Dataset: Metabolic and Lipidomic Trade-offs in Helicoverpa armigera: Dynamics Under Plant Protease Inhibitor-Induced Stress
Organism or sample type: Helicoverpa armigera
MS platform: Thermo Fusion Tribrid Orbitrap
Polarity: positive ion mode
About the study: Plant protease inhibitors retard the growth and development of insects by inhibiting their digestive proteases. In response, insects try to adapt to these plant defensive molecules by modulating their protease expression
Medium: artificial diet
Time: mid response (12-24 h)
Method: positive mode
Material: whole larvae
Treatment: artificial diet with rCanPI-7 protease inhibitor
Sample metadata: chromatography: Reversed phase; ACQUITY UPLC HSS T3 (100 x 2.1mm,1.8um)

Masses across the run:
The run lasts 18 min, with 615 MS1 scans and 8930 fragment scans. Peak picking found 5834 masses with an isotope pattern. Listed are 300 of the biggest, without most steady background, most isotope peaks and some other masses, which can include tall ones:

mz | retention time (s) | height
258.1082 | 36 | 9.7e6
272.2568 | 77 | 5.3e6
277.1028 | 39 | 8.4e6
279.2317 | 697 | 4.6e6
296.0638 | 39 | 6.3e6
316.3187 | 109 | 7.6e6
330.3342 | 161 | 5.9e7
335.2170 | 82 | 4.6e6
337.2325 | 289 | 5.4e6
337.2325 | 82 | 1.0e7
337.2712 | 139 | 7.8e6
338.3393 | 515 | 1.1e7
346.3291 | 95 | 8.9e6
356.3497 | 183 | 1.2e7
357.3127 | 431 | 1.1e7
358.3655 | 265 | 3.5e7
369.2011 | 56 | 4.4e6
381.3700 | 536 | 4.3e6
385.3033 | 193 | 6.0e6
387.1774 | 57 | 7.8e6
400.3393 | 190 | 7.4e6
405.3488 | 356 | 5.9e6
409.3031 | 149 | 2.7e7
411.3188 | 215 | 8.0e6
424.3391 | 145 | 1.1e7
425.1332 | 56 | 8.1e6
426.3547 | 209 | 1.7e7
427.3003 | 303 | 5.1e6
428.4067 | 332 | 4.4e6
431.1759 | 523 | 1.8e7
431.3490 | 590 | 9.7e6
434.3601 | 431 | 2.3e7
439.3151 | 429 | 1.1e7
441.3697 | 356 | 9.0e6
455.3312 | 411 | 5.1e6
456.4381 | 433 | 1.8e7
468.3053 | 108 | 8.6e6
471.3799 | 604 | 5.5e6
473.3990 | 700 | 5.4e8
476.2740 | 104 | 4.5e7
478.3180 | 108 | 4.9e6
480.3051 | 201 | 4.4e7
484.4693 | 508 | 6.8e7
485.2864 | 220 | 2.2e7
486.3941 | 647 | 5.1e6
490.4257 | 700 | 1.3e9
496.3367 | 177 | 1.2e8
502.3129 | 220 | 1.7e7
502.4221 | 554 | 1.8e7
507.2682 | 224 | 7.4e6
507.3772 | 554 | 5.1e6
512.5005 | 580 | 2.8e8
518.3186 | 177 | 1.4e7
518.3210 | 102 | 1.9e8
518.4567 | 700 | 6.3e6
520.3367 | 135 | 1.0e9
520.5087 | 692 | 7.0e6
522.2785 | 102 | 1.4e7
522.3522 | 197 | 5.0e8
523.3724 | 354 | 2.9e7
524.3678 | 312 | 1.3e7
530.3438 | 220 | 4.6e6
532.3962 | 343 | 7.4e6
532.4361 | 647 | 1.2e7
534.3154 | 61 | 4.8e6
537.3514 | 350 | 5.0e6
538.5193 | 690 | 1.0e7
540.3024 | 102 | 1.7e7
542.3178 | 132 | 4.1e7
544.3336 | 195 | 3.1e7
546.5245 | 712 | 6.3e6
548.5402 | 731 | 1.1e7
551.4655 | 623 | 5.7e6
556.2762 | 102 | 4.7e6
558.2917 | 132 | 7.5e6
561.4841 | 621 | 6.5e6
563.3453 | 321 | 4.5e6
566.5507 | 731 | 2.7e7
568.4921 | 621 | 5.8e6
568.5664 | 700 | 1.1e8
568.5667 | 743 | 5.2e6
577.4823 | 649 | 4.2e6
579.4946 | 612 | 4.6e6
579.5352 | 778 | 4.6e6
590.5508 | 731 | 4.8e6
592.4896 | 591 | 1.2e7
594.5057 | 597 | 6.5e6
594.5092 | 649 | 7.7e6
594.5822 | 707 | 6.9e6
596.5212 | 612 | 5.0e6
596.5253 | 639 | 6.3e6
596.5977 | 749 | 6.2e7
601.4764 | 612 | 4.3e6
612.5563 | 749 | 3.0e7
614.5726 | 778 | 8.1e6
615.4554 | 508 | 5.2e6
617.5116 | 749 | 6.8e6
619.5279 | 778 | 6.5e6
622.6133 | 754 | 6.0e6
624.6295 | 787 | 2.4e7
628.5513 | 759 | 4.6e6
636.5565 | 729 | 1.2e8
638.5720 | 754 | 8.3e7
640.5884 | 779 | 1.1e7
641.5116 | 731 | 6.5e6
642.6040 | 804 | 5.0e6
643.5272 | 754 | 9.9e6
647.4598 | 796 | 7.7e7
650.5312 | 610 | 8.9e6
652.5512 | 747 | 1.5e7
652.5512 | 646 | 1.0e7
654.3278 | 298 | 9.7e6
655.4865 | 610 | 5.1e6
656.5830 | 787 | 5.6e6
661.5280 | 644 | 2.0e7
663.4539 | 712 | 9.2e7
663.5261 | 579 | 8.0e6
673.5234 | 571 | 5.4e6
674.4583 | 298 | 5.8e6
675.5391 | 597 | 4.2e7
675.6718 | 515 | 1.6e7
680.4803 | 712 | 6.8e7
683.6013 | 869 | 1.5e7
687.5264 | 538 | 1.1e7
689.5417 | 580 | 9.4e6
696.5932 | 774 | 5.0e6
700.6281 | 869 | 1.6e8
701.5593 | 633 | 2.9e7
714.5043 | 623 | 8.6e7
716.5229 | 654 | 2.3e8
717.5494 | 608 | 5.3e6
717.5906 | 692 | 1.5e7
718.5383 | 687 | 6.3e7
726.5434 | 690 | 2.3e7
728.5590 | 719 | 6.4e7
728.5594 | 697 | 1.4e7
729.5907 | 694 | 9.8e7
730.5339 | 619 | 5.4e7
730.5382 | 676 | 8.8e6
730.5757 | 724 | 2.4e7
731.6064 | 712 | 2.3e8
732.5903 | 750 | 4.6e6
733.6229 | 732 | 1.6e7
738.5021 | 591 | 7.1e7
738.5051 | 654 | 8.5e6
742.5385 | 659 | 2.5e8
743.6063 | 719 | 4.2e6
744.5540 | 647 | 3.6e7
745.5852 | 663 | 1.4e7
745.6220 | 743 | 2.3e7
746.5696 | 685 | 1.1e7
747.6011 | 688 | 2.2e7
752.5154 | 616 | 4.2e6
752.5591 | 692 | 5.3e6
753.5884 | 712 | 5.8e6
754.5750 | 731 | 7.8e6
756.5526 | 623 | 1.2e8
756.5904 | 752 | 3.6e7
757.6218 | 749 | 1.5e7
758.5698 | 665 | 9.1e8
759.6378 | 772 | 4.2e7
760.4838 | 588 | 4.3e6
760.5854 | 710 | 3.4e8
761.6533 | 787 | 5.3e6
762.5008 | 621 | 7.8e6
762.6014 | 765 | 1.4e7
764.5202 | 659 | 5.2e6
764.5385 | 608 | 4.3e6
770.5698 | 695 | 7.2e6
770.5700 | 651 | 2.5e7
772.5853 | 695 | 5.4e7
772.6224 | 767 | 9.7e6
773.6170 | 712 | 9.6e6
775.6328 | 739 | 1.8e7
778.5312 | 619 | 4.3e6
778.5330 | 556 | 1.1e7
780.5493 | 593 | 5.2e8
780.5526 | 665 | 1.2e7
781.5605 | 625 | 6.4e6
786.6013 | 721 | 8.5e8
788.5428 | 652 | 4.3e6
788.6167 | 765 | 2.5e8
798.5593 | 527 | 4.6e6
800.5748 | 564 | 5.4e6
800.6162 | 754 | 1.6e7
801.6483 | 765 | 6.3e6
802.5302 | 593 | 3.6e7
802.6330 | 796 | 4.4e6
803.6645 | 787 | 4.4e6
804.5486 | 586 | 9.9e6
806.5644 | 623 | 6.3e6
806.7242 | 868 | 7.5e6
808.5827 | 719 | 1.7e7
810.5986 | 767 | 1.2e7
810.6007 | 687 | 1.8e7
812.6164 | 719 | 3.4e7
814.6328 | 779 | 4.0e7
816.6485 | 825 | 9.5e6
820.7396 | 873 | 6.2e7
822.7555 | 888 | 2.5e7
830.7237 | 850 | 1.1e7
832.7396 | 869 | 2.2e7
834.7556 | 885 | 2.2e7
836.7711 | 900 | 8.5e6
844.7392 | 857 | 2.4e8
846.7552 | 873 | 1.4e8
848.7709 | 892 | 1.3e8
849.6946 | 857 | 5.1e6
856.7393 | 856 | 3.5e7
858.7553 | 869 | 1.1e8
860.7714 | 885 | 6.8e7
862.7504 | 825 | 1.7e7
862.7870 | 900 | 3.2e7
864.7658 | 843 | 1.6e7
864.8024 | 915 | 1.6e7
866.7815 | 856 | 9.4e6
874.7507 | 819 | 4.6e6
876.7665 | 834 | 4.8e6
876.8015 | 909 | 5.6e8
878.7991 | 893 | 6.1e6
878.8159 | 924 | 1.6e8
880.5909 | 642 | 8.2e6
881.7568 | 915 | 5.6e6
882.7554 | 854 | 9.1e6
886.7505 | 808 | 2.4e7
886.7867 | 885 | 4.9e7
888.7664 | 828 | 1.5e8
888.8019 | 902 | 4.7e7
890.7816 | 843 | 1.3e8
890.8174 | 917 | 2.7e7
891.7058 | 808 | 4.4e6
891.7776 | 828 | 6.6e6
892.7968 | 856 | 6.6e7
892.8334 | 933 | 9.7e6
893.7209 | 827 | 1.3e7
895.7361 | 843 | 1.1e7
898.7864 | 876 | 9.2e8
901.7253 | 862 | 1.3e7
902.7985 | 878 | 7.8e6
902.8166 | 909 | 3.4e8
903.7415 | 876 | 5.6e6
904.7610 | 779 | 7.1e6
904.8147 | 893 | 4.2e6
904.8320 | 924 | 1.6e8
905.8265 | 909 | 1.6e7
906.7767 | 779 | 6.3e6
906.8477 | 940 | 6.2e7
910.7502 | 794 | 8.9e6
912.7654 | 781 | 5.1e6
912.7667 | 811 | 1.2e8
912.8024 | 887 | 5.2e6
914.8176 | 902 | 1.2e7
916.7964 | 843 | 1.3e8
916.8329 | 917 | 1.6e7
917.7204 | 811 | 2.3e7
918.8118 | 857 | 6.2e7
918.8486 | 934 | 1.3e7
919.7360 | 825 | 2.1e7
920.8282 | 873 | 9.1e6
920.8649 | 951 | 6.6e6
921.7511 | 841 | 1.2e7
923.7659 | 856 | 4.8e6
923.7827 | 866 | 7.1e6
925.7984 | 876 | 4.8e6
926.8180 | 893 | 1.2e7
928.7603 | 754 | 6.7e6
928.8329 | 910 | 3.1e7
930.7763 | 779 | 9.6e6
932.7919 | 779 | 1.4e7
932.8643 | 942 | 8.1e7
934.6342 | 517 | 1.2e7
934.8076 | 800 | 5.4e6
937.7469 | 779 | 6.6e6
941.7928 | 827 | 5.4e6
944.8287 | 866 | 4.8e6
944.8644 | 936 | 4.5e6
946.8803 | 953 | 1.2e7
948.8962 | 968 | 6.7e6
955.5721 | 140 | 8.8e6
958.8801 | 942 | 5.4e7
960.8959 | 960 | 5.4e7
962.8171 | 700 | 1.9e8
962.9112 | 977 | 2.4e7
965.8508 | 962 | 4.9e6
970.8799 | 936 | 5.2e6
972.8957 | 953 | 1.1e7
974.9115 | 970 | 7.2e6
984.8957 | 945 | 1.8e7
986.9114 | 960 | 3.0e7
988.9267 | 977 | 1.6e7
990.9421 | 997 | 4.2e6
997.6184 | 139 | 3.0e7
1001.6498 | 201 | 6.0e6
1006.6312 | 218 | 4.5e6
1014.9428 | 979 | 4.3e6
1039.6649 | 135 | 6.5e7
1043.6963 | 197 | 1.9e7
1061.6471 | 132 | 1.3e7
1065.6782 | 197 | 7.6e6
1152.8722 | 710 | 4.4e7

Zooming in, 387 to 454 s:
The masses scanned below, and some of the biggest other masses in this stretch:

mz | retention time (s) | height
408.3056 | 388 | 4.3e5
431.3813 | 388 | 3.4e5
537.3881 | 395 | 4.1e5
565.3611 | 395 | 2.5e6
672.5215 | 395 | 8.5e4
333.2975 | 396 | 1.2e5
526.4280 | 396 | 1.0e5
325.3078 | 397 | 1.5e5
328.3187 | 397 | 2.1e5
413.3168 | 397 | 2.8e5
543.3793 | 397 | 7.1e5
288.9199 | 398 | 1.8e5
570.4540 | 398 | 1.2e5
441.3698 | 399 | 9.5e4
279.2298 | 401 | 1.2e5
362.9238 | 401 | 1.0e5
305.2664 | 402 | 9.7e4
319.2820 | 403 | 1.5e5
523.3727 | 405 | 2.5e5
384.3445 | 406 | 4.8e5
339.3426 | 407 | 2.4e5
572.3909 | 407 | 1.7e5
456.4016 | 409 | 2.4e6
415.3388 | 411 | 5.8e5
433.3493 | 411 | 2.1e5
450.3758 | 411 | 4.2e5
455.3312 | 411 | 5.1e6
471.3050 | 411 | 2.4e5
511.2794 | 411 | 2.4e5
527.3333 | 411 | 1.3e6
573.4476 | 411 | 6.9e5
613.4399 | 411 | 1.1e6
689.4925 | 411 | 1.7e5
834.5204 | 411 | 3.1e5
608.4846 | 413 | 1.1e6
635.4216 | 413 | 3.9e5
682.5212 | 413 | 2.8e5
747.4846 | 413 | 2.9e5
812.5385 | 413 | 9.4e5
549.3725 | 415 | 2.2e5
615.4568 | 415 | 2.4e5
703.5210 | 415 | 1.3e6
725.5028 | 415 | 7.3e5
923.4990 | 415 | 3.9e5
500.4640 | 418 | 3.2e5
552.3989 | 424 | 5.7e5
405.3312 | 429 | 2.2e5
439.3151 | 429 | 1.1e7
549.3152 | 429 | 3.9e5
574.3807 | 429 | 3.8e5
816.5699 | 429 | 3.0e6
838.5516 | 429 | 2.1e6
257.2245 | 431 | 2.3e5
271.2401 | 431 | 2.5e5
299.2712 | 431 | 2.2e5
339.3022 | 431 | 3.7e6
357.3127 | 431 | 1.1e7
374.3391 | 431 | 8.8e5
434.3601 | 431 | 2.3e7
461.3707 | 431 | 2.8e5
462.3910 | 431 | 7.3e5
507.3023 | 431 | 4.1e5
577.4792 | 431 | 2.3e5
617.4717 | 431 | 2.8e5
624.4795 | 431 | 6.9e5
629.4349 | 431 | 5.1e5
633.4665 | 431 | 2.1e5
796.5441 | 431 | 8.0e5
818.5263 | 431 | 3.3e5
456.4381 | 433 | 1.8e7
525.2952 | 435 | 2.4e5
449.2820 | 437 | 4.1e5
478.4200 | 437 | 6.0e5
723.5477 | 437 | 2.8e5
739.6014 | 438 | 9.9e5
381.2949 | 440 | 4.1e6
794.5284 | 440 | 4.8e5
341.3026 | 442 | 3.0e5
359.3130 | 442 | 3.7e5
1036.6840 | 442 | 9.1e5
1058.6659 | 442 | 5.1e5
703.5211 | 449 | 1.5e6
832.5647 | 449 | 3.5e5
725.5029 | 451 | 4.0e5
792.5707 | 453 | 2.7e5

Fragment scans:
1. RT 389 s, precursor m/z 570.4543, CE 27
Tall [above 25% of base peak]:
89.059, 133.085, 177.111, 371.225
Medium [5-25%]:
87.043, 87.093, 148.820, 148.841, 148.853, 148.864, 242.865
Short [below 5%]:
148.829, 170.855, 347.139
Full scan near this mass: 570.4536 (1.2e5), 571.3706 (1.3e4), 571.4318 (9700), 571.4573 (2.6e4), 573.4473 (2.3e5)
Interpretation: Ion C29H64NO9+, likely [M+NH4]+ of C29H60O9; structure open. Likely class: Organooxygen compounds.
Assigned peaks:
371.225: C16H35O9+
177.111: C8H17O4+
133.085: C6H13O3+
89.059: C4H9O2+
87.043: C4H7O2+
Possible structures for C29H60O9 [M+NH4]+ (probability):
CCCCCCCCCCCC(C)OCCOCCOCCOCCOCCOCCOCCOCCO, p=0.26
CCCCCCCCCCCCCOCCOCCOCCOCCOCCOCCOCCOCCO, p=0.14
CCCCCCCCCCC(CC)OCCOCCOCCOCCOCCOCCOCCOCCO (in silico), p=0.04
CCCCCCC(CCCCCC)OCCOCCOCCOCCOCCOCCOCCOCCO (in silico), p=0.03
something else, p=0.53

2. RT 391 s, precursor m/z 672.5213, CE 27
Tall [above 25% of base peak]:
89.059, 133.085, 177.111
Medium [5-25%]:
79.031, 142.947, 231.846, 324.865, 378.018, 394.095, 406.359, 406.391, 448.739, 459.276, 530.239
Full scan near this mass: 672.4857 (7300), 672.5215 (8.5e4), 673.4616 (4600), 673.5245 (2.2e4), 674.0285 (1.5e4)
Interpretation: Ion C34H74NO11+, likely [M+NH4]+ of C34H70O11; structure open. Likely class: Organooxygen compounds.
Assigned peaks:
459.276: C20H43O11+
177.111: C8H17O4+
133.085: C6H13O3+
89.059: C4H9O2+
Possible structures for C34H70O11 [M+NH4]+ (probability):
CCCCCCCCCCCCCCOCCOCCOCCOCCOCCOCCOCCOCCOCCOCCO, p=0.28
CCCCCCCCCCCCC(C)OCCOCCOCCOCCOCCOCCOCCOCCOCCOCCO (in silico), p=0.05
something else, p=0.67

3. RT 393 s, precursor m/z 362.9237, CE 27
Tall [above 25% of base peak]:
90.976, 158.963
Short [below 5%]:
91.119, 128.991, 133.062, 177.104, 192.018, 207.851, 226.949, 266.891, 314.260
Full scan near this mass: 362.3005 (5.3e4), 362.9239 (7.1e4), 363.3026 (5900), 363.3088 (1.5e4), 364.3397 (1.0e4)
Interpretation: Likely salt cluster ion.

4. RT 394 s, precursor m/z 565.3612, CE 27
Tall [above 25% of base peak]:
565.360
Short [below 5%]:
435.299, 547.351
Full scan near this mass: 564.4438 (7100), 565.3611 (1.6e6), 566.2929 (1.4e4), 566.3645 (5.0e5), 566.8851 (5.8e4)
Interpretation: Ion C29H54N2NaO5S+, likely [M+Na]+ of C29H54N2O5S; structure open. Likely class: Fatty Acyls. Another ion of the same compound would help confirm this.
Assigned peaks:
565.360: C29H54N2NaO5S+ precursor
547.351: C29H52N2NaO4S+ (H2O lost)

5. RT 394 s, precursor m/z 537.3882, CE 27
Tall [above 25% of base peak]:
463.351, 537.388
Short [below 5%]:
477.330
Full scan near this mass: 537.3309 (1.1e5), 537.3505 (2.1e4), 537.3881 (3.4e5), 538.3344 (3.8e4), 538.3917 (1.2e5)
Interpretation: Tentative composition C33H54NaO4+.
Assigned peaks:
537.388: C33H54NaO4+ precursor
477.330: C30H46NaO3+ (C3H8O lost)

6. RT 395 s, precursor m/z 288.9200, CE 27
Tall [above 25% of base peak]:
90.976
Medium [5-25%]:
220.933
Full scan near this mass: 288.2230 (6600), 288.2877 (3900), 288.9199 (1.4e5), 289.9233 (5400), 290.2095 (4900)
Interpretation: Likely inorganic or metal-containing ion.

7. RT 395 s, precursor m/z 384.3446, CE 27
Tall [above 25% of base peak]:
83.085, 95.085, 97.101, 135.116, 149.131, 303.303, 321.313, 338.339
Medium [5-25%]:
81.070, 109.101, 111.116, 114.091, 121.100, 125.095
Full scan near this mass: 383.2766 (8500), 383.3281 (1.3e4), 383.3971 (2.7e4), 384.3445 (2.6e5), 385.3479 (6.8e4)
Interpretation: Ion C23H46NO3+, likely [M+H]+ of C23H45NO3; structure open.
Assigned peaks:
338.339: C22H44NO+ (CH2O2 lost)
321.313: C22H41O+ (CH5NO2 lost)
303.303: C22H39+
149.131: C11H17+
135.116: C10H15+
125.095: C8H13O+
121.100: C9H13+
114.091: C6H12NO+
111.116: C8H15+
109.101: C8H13+
97.101: C7H13+
95.085: C7H11+
83.085: C6H11+
81.070: C6H9+
Possible structures for C23H45NO3 [M+H]+ (probability):
23-amino-23-oxotricosanoic acid, NC(=O)CCCCCCCCCCCCCCCCCCCCCC(=O)O, p=0.13
something else, p=0.87

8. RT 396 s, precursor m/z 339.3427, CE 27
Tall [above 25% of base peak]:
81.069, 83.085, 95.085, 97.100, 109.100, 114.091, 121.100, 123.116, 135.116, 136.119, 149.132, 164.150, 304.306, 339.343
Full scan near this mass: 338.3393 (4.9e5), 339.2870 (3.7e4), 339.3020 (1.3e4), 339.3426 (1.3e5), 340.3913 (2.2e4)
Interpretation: A weak lead: FA 22:1 amide, C22H43NO, [M+H]+. The selected precursor is its M+1 isotope peak.

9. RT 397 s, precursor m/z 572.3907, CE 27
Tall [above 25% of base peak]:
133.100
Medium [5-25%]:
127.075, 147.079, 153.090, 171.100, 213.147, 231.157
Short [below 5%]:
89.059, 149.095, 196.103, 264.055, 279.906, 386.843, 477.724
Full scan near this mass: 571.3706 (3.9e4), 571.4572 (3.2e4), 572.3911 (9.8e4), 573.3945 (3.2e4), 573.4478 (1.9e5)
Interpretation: Ion C34H54NO6+, likely [M+NH4]+ of C34H50O6; structure open.
Assigned peaks:
231.157: C12H23O4+
213.147: C12H21O3+
171.100: C9H15O3+
153.090: C9H13O2+
147.079: C10H11O+
133.100: C10H13+
127.075: C7H11O2+

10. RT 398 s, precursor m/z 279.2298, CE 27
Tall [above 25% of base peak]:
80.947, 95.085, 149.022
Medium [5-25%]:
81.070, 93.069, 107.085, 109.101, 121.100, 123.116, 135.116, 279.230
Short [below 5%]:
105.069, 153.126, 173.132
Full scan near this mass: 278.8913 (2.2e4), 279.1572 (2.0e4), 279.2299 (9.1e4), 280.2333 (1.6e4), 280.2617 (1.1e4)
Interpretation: Composition C18H31O2+; not identified further. Much of the strong signal is not assigned to this ion.

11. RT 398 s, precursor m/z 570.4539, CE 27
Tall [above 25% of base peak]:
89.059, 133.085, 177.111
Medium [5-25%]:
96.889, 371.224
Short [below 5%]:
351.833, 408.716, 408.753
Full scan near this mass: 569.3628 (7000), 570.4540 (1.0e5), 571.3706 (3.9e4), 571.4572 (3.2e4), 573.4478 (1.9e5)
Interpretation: Ion C29H64NO9+, likely [M+NH4]+ of C29H60O9; structure open. Likely class: Organooxygen compounds.
Assigned peaks:
371.224: C16H35O9+
177.111: C8H17O4+
133.085: C6H13O3+
89.059: C4H9O2+
Possible structures for C29H60O9 [M+NH4]+ (probability):
CCCCCCCCCCCC(C)OCCOCCOCCOCCOCCOCCOCCOCCO, p=0.26
CCCCCCCCCCCCCOCCOCCOCCOCCOCCOCCOCCOCCO, p=0.14
CCCCCCCCCCC(CC)OCCOCCOCCOCCOCCOCCOCCOCCO (in silico), p=0.04
CCCCCCC(CCCCCC)OCCOCCOCCOCCOCCOCCOCCOCCO (in silico), p=0.03
something else, p=0.53

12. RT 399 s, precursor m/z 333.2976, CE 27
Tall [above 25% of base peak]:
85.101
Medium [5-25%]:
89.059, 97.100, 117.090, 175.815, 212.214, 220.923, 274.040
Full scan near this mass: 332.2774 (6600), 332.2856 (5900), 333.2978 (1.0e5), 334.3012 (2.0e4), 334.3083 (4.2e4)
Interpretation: Ion C19H41O4+, likely [M+H]+ of C19H40O4; structure open.
Assigned peaks:
117.090: C6H13O2+
97.100: C7H13+
85.101: C6H13+
Possible structures for C19H40O4 [M+H]+ (probability):
1-[1-(1-decoxypropan-2-yloxy)propan-2-yloxy]propan-2-ol, CCCCCCCCCCOCC(C)OCC(C)OCC(C)O, p=0.26
2-[2-(2-tridecoxyethoxy)ethoxy]ethanol, CCCCCCCCCCCCCOCCOCCOCCO, p=0.11
CC(CO)OCC(C)OCC(C)OC(C)(C)C(C)CC(C)(C)C, p=0.03
something else, p=0.60

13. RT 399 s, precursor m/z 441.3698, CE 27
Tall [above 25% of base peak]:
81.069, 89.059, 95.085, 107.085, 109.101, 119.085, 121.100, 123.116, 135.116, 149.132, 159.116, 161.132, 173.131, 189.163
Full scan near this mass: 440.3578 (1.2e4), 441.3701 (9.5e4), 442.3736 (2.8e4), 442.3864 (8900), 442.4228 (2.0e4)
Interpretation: Composition C30H49O2+; not identified further. Likely class: Prenol lipids.
Assigned peaks:
189.163: C14H21+
173.131: C13H17+
161.132: C12H17+
159.116: C12H15+
149.132: C11H17+
135.116: C10H15+
123.116: C9H15+
121.100: C9H13+
119.085: C9H11+
109.101: C8H13+
107.085: C8H11+
95.085: C7H11+
81.069: C6H9+
Possible structures for C30H48O2 [M+H]+ (probability):
allobetulone, CC1(C)CCC23CCC4(C)C(CCC5C6(C)CCC(=O)C(C)(C)C6CCC54C)C2C1OC3, p=0.08
Betulinaldehyde, C=C(C)C1CCC2(C=O)CCC3(C)C(CCC4C5(C)CCC(O)C(C)(C)C5CCC43C)C12, p=0.04
CC1(C)CCC23CCC4(C)C(CCC5C6(C)C(=O)CCC(C)(C)C6CCC54C)C2C1OC3, p=0.04
C=C(C=O)C1CCC2(C)CCC3(C)C(CCC4C5(C)CCC(O)C(C)(C)C5CCC43C)C12, p=0.03
something else, p=0.81

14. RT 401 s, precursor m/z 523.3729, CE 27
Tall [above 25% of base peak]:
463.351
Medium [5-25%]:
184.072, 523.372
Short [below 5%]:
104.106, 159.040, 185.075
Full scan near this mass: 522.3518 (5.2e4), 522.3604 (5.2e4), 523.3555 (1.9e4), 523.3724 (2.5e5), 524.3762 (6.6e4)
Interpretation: Ion C32H52NaO4+, likely [M+Na]+ of C32H52O4; structure open.
Assigned peaks:
523.372: C32H52NaO4+ precursor
463.351: C30H48NaO2+ (C2H4O2 lost)

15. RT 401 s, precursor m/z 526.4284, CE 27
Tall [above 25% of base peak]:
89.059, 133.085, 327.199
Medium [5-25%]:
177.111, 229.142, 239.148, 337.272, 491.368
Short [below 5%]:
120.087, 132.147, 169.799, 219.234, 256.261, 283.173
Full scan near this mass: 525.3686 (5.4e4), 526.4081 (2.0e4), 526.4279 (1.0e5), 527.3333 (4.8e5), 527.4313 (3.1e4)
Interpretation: Ion C27H60NO8+, likely [M+NH4]+ of C27H56O8; structure open. Likely class: Organooxygen compounds.
Assigned peaks:
327.199: C14H31O8+
283.173: C12H27O7+
256.261: C16H34NO+
239.148: C10H23O6+
229.142: C12H21O4+
Possible structures for C27H56O8 [M+NH4]+ (probability):
CCCCCCCCCCCCCOCCOCCOCCOCCOCCOCCOCCO, p=0.19
CCCCCCCCCCCC(C)OCCOCCOCCOCCOCCOCCOCCO (in silico), p=0.10
something else, p=0.71

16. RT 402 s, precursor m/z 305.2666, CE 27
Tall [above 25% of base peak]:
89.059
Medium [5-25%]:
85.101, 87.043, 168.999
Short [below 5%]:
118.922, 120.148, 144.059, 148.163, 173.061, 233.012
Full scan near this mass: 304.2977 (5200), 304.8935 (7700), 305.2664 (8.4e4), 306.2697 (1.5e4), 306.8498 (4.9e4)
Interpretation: Ion C17H37O4+, likely [M+H]+ of C17H36O4; structure open. Likely class: Organooxygen compounds.
Assigned peaks:
87.043: C4H7O2+
85.101: C6H13+
Possible structures for C17H36O4 [M+H]+ (probability):
CCCCCCCCCCOCCOCCOCC(C)O (in silico), p=0.17
CCCCCCCCCCOCCOCCOCCCO (in silico), p=0.03
something else, p=0.80

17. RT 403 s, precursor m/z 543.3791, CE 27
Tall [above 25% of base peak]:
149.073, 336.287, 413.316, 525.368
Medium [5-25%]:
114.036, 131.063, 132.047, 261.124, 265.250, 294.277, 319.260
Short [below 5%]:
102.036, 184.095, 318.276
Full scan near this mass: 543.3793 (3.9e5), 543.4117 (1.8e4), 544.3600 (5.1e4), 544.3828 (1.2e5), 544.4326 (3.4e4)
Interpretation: Appears at about the same time as scan 4, and the two masses fit one molecule, C29H54N2O5S, as [M+Na]+ there and [M+H]+ here. So this ion is probably C29H55N2O5S+.
Assigned peaks:
525.368: C29H53N2O4S+ (H2O lost)
336.287: C21H38NO2+
319.260: C21H35O2+
294.277: C19H36NO+
265.250: C18H33O+
149.073: C5H13N2OS+
132.047: C5H10NOS+
131.063: C5H11N2S+
114.036: C5H8NS+
Possible structures for C29H54N2O5S [M+H]+ (probability):
CCCCCCCCC=CCCCCCCCC(=O)SCCNC(=O)CCNC(=O)C(O)C(C)(C)CO (in silico), p=0.17
something else, p=0.83

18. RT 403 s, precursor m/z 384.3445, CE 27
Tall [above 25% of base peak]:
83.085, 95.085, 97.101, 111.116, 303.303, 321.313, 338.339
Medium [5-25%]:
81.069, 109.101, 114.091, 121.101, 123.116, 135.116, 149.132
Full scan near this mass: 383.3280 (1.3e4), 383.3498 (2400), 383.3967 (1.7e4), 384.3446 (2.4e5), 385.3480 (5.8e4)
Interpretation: Ion C23H46NO3+, likely [M+H]+ of C23H45NO3; structure open.
Assigned peaks:
338.339: C22H44NO+ (CH2O2 lost)
321.313: C22H41O+ (CH5NO2 lost)
303.303: C22H39+
149.132: C11H17+
135.116: C10H15+
123.116: C9H15+
121.101: C9H13+
114.091: C6H12NO+
111.116: C8H15+
109.101: C8H13+
97.101: C7H13+
95.085: C7H11+
83.085: C6H11+
81.069: C6H9+
Possible structures for C23H45NO3 [M+H]+ (probability):
23-amino-23-oxotricosanoic acid, NC(=O)CCCCCCCCCCCCCCCCCCCCCC(=O)O, p=0.13
something else, p=0.87

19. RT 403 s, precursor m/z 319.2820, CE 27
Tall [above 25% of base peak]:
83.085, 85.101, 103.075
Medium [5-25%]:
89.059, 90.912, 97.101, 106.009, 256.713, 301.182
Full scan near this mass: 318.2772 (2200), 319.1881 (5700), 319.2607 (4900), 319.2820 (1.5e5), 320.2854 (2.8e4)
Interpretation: Ion C18H39O4+, likely [M+H]+ of C18H38O4; structure open.
Assigned peaks:
103.075: C5H11O2+
97.101: C7H13+
85.101: C6H13+
83.085: C6H11+
Possible structures for C18H38O4 [M+H]+ (probability):
1-[2-[2-(2-methoxyethoxy)ethoxy]ethoxy]undecane, CCCCCCCCCCCOCCOCCOCCOC, p=0.11
something else, p=0.89

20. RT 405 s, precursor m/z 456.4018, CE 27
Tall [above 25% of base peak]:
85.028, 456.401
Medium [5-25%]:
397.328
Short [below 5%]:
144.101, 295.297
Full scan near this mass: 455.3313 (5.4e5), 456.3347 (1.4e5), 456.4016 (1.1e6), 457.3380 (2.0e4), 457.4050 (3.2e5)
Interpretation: Composition C27H54NO4+; not identified further.
Assigned peaks:
456.401: C27H54NO4+ precursor
397.328: C24H45O4+ (C3H9N lost)
85.028: C4H5O2+

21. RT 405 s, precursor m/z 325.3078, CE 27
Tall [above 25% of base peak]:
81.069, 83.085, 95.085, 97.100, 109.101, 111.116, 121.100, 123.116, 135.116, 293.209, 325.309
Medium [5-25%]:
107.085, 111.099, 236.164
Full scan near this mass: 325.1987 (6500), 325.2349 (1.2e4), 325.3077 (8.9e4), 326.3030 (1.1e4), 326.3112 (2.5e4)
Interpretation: Composition C21H41O2+; not identified further.
Assigned peaks:
325.309: C21H41O2+ precursor
135.116: C10H15+
123.116: C9H15+
121.100: C9H13+
111.116: C8H15+
109.101: C8H13+
107.085: C8H11+
97.100: C7H13+
95.085: C7H11+
83.085: C6H11+
81.069: C6H9+

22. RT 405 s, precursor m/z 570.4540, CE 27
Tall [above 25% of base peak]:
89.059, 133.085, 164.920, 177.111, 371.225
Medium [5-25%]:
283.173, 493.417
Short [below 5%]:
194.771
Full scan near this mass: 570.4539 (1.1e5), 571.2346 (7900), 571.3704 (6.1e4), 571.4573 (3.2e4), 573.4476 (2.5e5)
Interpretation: Ion C29H64NO9+, likely [M+NH4]+ of C29H60O9; structure open. Likely class: Organooxygen compounds.
Assigned peaks:
371.225: C16H35O9+
283.173: C12H27O7+
177.111: C8H17O4+
133.085: C6H13O3+
89.059: C4H9O2+
Possible structures for C29H60O9 [M+NH4]+ (probability):
CCCCCCCCCCCC(C)OCCOCCOCCOCCOCCOCCOCCOCCO, p=0.26
CCCCCCCCCCCCCOCCOCCOCCOCCOCCOCCOCCOCCO, p=0.14
CCCCCCCCCCC(CC)OCCOCCOCCOCCOCCOCCOCCOCCO (in silico), p=0.04
CCCCCCC(CCCCCC)OCCOCCOCCOCCOCCOCCOCCOCCO (in silico), p=0.03
something else, p=0.53

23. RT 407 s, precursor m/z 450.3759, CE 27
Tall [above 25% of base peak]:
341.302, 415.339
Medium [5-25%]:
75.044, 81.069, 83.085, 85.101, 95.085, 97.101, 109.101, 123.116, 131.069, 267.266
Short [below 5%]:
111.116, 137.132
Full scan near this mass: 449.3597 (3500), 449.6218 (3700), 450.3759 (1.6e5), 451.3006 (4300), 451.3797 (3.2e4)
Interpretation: Ion C24H52NO6+, likely [M+NH4]+ of C24H48O6; structure open. Likely class: Glycerolipids.
Assigned peaks:
415.339: C24H47O5+ (H2O + NH3 lost)
341.302: C21H41O3+
137.132: C10H17+
131.069: C6H11O3+
123.116: C9H15+
111.116: C8H15+
109.101: C8H13+
97.101: C7H13+
95.085: C7H11+
85.101: C6H13+
83.085: C6H11+
81.069: C6H9+
75.044: C3H7O2+
Possible structures for C24H48O6 [M+NH4]+ (probability):
3-(2,3-Dihydroxypropoxy)-2-hydroxypropyl stearate, CCCCCCCCCCCCCCCCCC(=O)OCC(O)COCC(O)CO, p=0.49
CCCCCCCCCCCCCCCCCC(=O)OC(CO)COCC(O)CO, p=0.09
CC(C)CCCCCCCCCCCCCCC(=O)OCC(O)COCC(O)CO, p=0.07
[2-(2,3-dihydroxypropoxy)-3-hydroxypropyl] octadecanoate, CCCCCCCCCCCCCCCCCC(=O)OCC(CO)OCC(O)CO, p=0.04
something else, p=0.31

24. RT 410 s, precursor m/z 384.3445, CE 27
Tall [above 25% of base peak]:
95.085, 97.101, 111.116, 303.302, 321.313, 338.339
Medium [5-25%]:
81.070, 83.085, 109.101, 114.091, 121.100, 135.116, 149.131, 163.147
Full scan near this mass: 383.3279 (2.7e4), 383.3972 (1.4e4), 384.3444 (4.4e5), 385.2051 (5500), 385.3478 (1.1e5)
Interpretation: Ion C23H46NO3+, likely [M+H]+ of C23H45NO3; structure open.
Assigned peaks:
338.339: C22H44NO+ (CH2O2 lost)
321.313: C22H41O+ (CH5NO2 lost)
303.302: C22H39+
163.147: C12H19+
149.131: C11H17+
135.116: C10H15+
121.100: C9H13+
114.091: C6H12NO+
111.116: C8H15+
109.101: C8H13+
97.101: C7H13+
95.085: C7H11+
83.085: C6H11+
81.070: C6H9+
Possible structures for C23H45NO3 [M+H]+ (probability):
23-amino-23-oxotricosanoic acid, NC(=O)CCCCCCCCCCCCCCCCCCCCCC(=O)O, p=0.13
something else, p=0.87

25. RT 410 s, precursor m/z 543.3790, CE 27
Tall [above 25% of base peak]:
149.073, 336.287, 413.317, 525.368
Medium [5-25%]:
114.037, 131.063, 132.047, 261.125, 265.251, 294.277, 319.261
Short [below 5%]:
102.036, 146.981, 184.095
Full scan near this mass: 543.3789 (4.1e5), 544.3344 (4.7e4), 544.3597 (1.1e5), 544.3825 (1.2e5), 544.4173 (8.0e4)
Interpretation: This mass peaks at the same time as that of scan 4, and together they fit one molecule, C29H54N2O5S, as [M+Na]+ there and [M+H]+ here. The ion is then C29H55N2O5S+.
Assigned peaks:
525.368: C29H53N2O4S+ (H2O lost)
336.287: C21H38NO2+
319.261: C21H35O2+
294.277: C19H36NO+
265.251: C18H33O+
149.073: C5H13N2OS+
132.047: C5H10NOS+
131.063: C5H11N2S+
114.037: C5H8NS+
102.036: C4H8NS+
Possible structures for C29H54N2O5S [M+H]+ (probability):
CCCCCCCCC=CCCCCCCCC(=O)SCCNC(=O)CCNC(=O)C(O)C(C)(C)CO (in silico), p=0.17
something else, p=0.83

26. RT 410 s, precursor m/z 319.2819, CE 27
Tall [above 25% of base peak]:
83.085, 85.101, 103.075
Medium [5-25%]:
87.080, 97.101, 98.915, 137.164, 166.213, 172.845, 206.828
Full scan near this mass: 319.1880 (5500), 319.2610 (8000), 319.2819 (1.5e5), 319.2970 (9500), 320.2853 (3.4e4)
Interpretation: Ion C18H39O4+, likely [M+H]+ of C18H38O4; structure open.
Assigned peaks:
103.075: C5H11O2+
97.101: C7H13+
87.080: C5H11O+
85.101: C6H13+
83.085: C6H11+
Possible structures for C18H38O4 [M+H]+ (probability):
1-[2-[2-(2-methoxyethoxy)ethoxy]ethoxy]undecane, CCCCCCCCCCCOCCOCCOCCOC, p=0.11
something else, p=0.89

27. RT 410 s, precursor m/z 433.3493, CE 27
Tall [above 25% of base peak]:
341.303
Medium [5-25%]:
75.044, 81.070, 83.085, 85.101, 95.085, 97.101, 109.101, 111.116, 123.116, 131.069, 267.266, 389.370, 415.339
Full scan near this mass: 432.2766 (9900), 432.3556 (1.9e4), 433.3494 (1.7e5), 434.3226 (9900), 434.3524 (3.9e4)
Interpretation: Comes out with scan 23, and together they fit one molecule, C24H48O6, as [M+NH4]+ there and [M+H]+ here. [M+H]+ of C24H48O6; a weak lead is 3-(2,3-Dihydroxypropoxy)-2-hydroxypropyl stearate, CCCCCCCCCCCCCCCCCC(=O)OCC(O)COCC(O)CO or something close to it. Likely class: Glycerolipids.
Assigned peaks:
415.339: C24H47O5+ (H2O lost)
341.303: C21H41O3+ (C3H8O3 lost)
267.266: C18H35O+
131.069: C6H11O3+
123.116: C9H15+
111.116: C8H15+
109.101: C8H13+
97.101: C7H13+
95.085: C7H11+
85.101: C6H13+
83.085: C6H11+
81.070: C6H9+
75.044: C3H7O2+

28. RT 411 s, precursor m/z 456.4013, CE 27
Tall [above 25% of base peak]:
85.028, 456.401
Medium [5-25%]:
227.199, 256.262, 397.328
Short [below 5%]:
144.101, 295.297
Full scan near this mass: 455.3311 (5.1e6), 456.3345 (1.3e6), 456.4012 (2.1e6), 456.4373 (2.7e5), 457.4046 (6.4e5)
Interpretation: Composition C27H54NO4+; not identified further.
Assigned peaks:
456.401: C27H54NO4+ precursor
397.328: C24H45O4+ (C3H9N lost)
256.262: C16H34NO+
227.199: C14H27O2+
144.101: C7H14NO2+
85.028: C4H5O2+

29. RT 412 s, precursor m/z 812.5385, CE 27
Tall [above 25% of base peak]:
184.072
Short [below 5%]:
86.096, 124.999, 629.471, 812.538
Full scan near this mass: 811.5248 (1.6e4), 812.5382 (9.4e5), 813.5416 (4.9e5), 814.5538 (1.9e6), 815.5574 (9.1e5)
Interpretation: Likely the lipid PC 36:5;O2 (C44H78NO10P, [M+H]+).
Assigned peaks:
812.538: C44H79NO10P+ precursor
184.072: C5H15NO4P+

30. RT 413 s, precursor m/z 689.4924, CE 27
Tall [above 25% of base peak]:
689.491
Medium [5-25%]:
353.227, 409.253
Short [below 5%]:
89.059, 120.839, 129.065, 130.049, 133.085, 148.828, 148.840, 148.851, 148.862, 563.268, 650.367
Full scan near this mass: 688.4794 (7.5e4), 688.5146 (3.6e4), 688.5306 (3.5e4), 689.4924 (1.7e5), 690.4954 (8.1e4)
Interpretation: Ion C39H70NaO8+, likely [M+Na]+ of C39H70O8; structure open. A better scan would help confirm this.

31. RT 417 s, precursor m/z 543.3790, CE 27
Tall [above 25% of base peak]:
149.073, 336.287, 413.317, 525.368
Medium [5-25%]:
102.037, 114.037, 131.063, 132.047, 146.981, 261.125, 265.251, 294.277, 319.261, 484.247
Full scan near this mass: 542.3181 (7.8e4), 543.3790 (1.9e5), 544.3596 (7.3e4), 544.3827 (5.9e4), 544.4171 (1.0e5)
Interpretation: This mass peaks at the same time as that of scan 4, and together they fit one molecule, C29H54N2O5S, as [M+Na]+ there and [M+H]+ here. The ion is then C29H55N2O5S+.
Assigned peaks:
525.368: C29H53N2O4S+ (H2O lost)
336.287: C21H38NO2+
319.261: C21H35O2+
294.277: C19H36NO+
265.251: C18H33O+
149.073: C5H13N2OS+
132.047: C5H10NOS+
131.063: C5H11N2S+
114.037: C5H8NS+
102.037: C4H8NS+
Possible structures for C29H54N2O5S [M+H]+ (probability):
CCCCCCCCC=CCCCCCCCC(=O)SCCNC(=O)CCNC(=O)C(O)C(C)(C)CO (in silico), p=0.17
something else, p=0.83

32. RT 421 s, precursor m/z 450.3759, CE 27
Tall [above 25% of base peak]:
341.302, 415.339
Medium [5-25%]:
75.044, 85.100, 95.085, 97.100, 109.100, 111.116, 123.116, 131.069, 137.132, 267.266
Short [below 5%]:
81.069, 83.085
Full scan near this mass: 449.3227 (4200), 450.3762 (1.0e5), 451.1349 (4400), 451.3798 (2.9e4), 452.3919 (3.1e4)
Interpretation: Elutes with scan 27, and the two masses fit one molecule, C24H48O6, as [M+H]+ there and [M+NH4]+ here. So this ion is probably C24H52NO6+.
Assigned peaks:
415.339: C24H47O5+ (H2O + NH3 lost)
341.302: C21H41O3+
137.132: C10H17+
131.069: C6H11O3+
123.116: C9H15+
111.116: C8H15+
109.100: C8H13+
97.100: C7H13+
95.085: C7H11+
85.100: C6H13+
81.069: C6H9+
75.044: C3H7O2+
Possible structures for C24H48O6 [M+NH4]+ (probability):
3-(2,3-Dihydroxypropoxy)-2-hydroxypropyl stearate, CCCCCCCCCCCCCCCCCC(=O)OCC(O)COCC(O)CO, p=0.49
CCCCCCCCCCCCCCCCCC(=O)OC(CO)COCC(O)CO, p=0.09
CC(C)CCCCCCCCCCCCCCC(=O)OCC(O)COCC(O)CO, p=0.07
[2-(2,3-dihydroxypropoxy)-3-hydroxypropyl] octadecanoate, CCCCCCCCCCCCCCCCCC(=O)OCC(CO)OCC(O)CO, p=0.04
something else, p=0.31

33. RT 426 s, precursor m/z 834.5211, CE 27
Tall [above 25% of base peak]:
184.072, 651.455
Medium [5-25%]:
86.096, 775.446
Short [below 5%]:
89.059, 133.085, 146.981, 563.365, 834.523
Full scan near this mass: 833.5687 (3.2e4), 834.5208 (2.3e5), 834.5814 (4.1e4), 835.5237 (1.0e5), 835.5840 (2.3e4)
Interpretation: This mass peaks at the same time as that of scan 29, and the two masses fit one molecule, C44H78NO10P, as [M+H]+ there and [M+Na]+ here. So this ion is probably C44H78NNaO10P+.
Assigned peaks:
834.523: C44H78NNaO10P+ precursor
775.446: C41H69NaO10P+ (C3H9N lost)
86.096: C5H12N+

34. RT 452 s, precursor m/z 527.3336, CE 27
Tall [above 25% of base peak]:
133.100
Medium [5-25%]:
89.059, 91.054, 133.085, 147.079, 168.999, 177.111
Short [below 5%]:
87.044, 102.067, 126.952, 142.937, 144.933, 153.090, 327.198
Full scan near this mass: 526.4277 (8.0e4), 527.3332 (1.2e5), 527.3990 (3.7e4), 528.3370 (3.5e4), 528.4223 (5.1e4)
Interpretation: Ion C32H47O6+, likely [M+H]+ of C32H46O6; structure open.
Assigned peaks:
147.079: C10H11O+
133.100: C10H13+
91.054: C7H7+

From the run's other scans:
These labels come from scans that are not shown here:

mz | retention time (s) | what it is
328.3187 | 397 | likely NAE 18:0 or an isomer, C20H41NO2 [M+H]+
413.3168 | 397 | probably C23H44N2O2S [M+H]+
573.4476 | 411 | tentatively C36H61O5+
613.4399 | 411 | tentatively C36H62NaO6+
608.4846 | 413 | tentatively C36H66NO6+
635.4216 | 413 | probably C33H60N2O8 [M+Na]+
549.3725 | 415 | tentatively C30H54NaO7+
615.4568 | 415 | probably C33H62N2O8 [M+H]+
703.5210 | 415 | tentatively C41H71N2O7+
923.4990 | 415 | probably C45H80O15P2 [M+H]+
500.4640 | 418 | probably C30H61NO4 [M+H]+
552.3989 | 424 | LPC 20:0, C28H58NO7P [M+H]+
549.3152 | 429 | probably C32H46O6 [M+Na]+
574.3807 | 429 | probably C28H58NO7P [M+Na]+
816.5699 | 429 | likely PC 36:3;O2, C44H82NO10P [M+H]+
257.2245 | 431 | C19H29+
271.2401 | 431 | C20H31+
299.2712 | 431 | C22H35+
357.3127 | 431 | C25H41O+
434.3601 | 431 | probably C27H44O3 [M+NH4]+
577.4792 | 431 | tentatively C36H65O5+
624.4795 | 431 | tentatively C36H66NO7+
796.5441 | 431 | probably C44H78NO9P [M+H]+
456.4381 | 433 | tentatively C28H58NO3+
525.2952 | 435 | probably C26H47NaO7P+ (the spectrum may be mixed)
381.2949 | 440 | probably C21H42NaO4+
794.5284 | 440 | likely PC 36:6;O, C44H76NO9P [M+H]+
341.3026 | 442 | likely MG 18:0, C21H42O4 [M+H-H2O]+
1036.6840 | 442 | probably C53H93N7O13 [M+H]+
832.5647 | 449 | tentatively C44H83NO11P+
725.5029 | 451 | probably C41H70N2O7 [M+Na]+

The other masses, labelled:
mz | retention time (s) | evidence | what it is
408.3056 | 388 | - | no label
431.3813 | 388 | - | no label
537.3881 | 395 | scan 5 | tentatively C33H54NaO4+
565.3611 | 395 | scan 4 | probably C29H54N2O5S [M+Na]+
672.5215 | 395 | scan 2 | probably C34H70O11 [M+NH4]+
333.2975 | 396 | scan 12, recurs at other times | probably C19H40O4 [M+H]+ (perhaps background, or a peak's tail)
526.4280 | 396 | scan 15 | probably C27H56O8 [M+NH4]+
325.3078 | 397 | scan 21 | C21H41O2+
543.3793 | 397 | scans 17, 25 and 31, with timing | probably [M+H]+ of the molecule that gives 565.3611 (C29H54N2O5S)
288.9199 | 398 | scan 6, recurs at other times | probably an inorganic or metal-containing ion (perhaps background, or a peak's tail)
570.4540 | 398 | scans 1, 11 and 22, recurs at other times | probably C29H60O9 [M+NH4]+ (perhaps background, or a peak's tail)
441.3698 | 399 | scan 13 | C30H49O2+
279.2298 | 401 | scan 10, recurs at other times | probably C18H31O2+ (the spectrum may be mixed) (perhaps background, or a peak's tail)
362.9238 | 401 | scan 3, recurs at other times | probably a salt cluster ion (perhaps background, or a peak's tail)
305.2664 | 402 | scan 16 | probably C17H36O4 [M+H]+
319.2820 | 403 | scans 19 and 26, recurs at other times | probably C18H38O4 [M+H]+ (perhaps background, or a peak's tail)
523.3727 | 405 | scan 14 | probably C32H52O4 [M+Na]+
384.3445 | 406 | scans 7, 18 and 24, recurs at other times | probably C23H45NO3 [M+H]+ (perhaps background, or a peak's tail)
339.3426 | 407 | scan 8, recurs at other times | perhaps an isotope peak of C22H44NO+ (perhaps background, or a peak's tail)
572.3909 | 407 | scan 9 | probably C34H50O6 [M+NH4]+
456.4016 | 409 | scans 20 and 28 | C27H54NO4+
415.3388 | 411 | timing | probably [M+H-H2O]+ of the molecule that gives 433.3493 (C24H48O6), usually a lab contaminant
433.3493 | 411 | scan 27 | tentatively 3-(2,3-Dihydroxypropoxy)-2-hydroxypropyl stearate or an isomer, C24H48O6 [M+H]+, usually a lab contaminant
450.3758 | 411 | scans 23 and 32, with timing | probably [M+NH4]+ of the molecule that gives 433.3493 (C24H48O6), usually a lab contaminant
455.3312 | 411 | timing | probably [M+Na]+ of the molecule that gives 433.3493 (C24H48O6), usually a lab contaminant
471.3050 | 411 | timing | probably [M+K]+ of the molecule that gives 433.3493 (C24H48O6), usually a lab contaminant
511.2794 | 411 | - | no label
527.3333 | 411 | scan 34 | probably C32H46O6 [M+H]+
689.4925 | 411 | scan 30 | probably C39H70O8 [M+Na]+
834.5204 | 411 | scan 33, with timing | probably [M+Na]+ of the molecule that gives 812.5385 (likely PC 36:5;O2)
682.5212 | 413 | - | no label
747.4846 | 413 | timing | probably [M+2Na-H]+ of the molecule that gives 703.5210 (tentatively C41H70N2O7)
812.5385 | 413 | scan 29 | likely PC 36:5;O2, C44H78NO10P [M+H]+
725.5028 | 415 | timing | probably [M+Na]+ of the molecule that gives 703.5210 (tentatively C41H70N2O7)
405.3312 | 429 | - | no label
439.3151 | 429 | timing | probably [M+Na]+ of the molecule that gives 434.3601 (C27H44O3)
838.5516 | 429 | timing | probably [M+Na]+ of the molecule that gives 816.5699 (likely PC 36:3;O2)
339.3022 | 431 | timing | probably [M+H-H2O]+ of the molecule that gives 357.3127 (C25H40O)
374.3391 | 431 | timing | probably [M+NH4]+ of the molecule that gives 357.3127 (C25H40O)
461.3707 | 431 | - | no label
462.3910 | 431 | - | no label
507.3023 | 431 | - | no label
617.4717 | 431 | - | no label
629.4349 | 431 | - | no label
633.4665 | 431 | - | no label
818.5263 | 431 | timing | probably [M+Na]+ of the molecule that gives 796.5441 (C44H78NO9P)
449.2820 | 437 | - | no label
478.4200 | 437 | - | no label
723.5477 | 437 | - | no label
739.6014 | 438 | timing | probably [2M+Na]+ of the molecule that gives 341.3026 (likely MG 18:0)
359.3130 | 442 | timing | probably [M+H]+ of the molecule that gives 341.3026 (likely MG 18:0)
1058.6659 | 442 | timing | probably [M+Na]+ of the molecule that gives 1036.6840 (C53H93N7O13)
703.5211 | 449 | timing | probably [M+H]+ of the molecule that gives 725.5029 (C41H70N2O7)
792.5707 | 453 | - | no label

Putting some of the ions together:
- At 395 s, 2 masses probably come from one molecule, C29H54N2O5S: 565.3611 [M+Na]+ and 543.3793 [M+H]+.
- At 411 s, 5 masses probably come from one molecule, tentatively 3-(2,3-Dihydroxypropoxy)-2-hydroxypropyl stearate or an isomer (C24H48O6), usually a lab contaminant: 433.3493 [M+H]+, 455.3312 [M+Na]+, 450.3758 [M+NH4]+, 471.3050 [M+K]+ and 415.3388 [M+H-H2O]+.
- At 413 s, 2 masses probably come from one molecule, likely PC 36:5;O2 (C44H78NO10P): 812.5385 [M+H]+ and 834.5204 [M+Na]+.
- At 415 s, 3 masses probably come from one molecule, C41H70N2O7: 703.5210 [M+H]+, 725.5028 [M+Na]+ and 747.4846 [M+2Na-H]+.
- At 429 s, 2 masses probably come from one molecule, likely PC 36:3;O2 (C44H82NO10P): 816.5699 [M+H]+ and 838.5516 [M+Na]+.
- At 431 s, 2 masses probably come from one molecule, C27H44O3: 434.3601 [M+NH4]+ and 439.3151 [M+Na]+.
- At 431 s, 2 masses probably come from one molecule, C44H78NO9P: 796.5441 [M+H]+ and 818.5263 [M+Na]+.
- At 431 s, 3 masses probably come from one molecule, C25H40O: 357.3127 [M+H]+, 374.3391 [M+NH4]+ and 339.3022 [M+H-H2O]+.
- At 442 s, 3 masses probably come from one molecule, likely MG 18:0 (C21H42O4): 341.3026 [M+H-H2O]+, 359.3130 [M+H]+ and 739.6014 [2M+Na]+.
- At 442 s, 2 masses probably come from one molecule, C53H93N7O13: 1036.6840 [M+H]+ and 1058.6659 [M+Na]+.
- At 451 s, 2 masses probably come from one molecule, C41H70N2O7: 725.5029 [M+Na]+ and 703.5211 [M+H]+.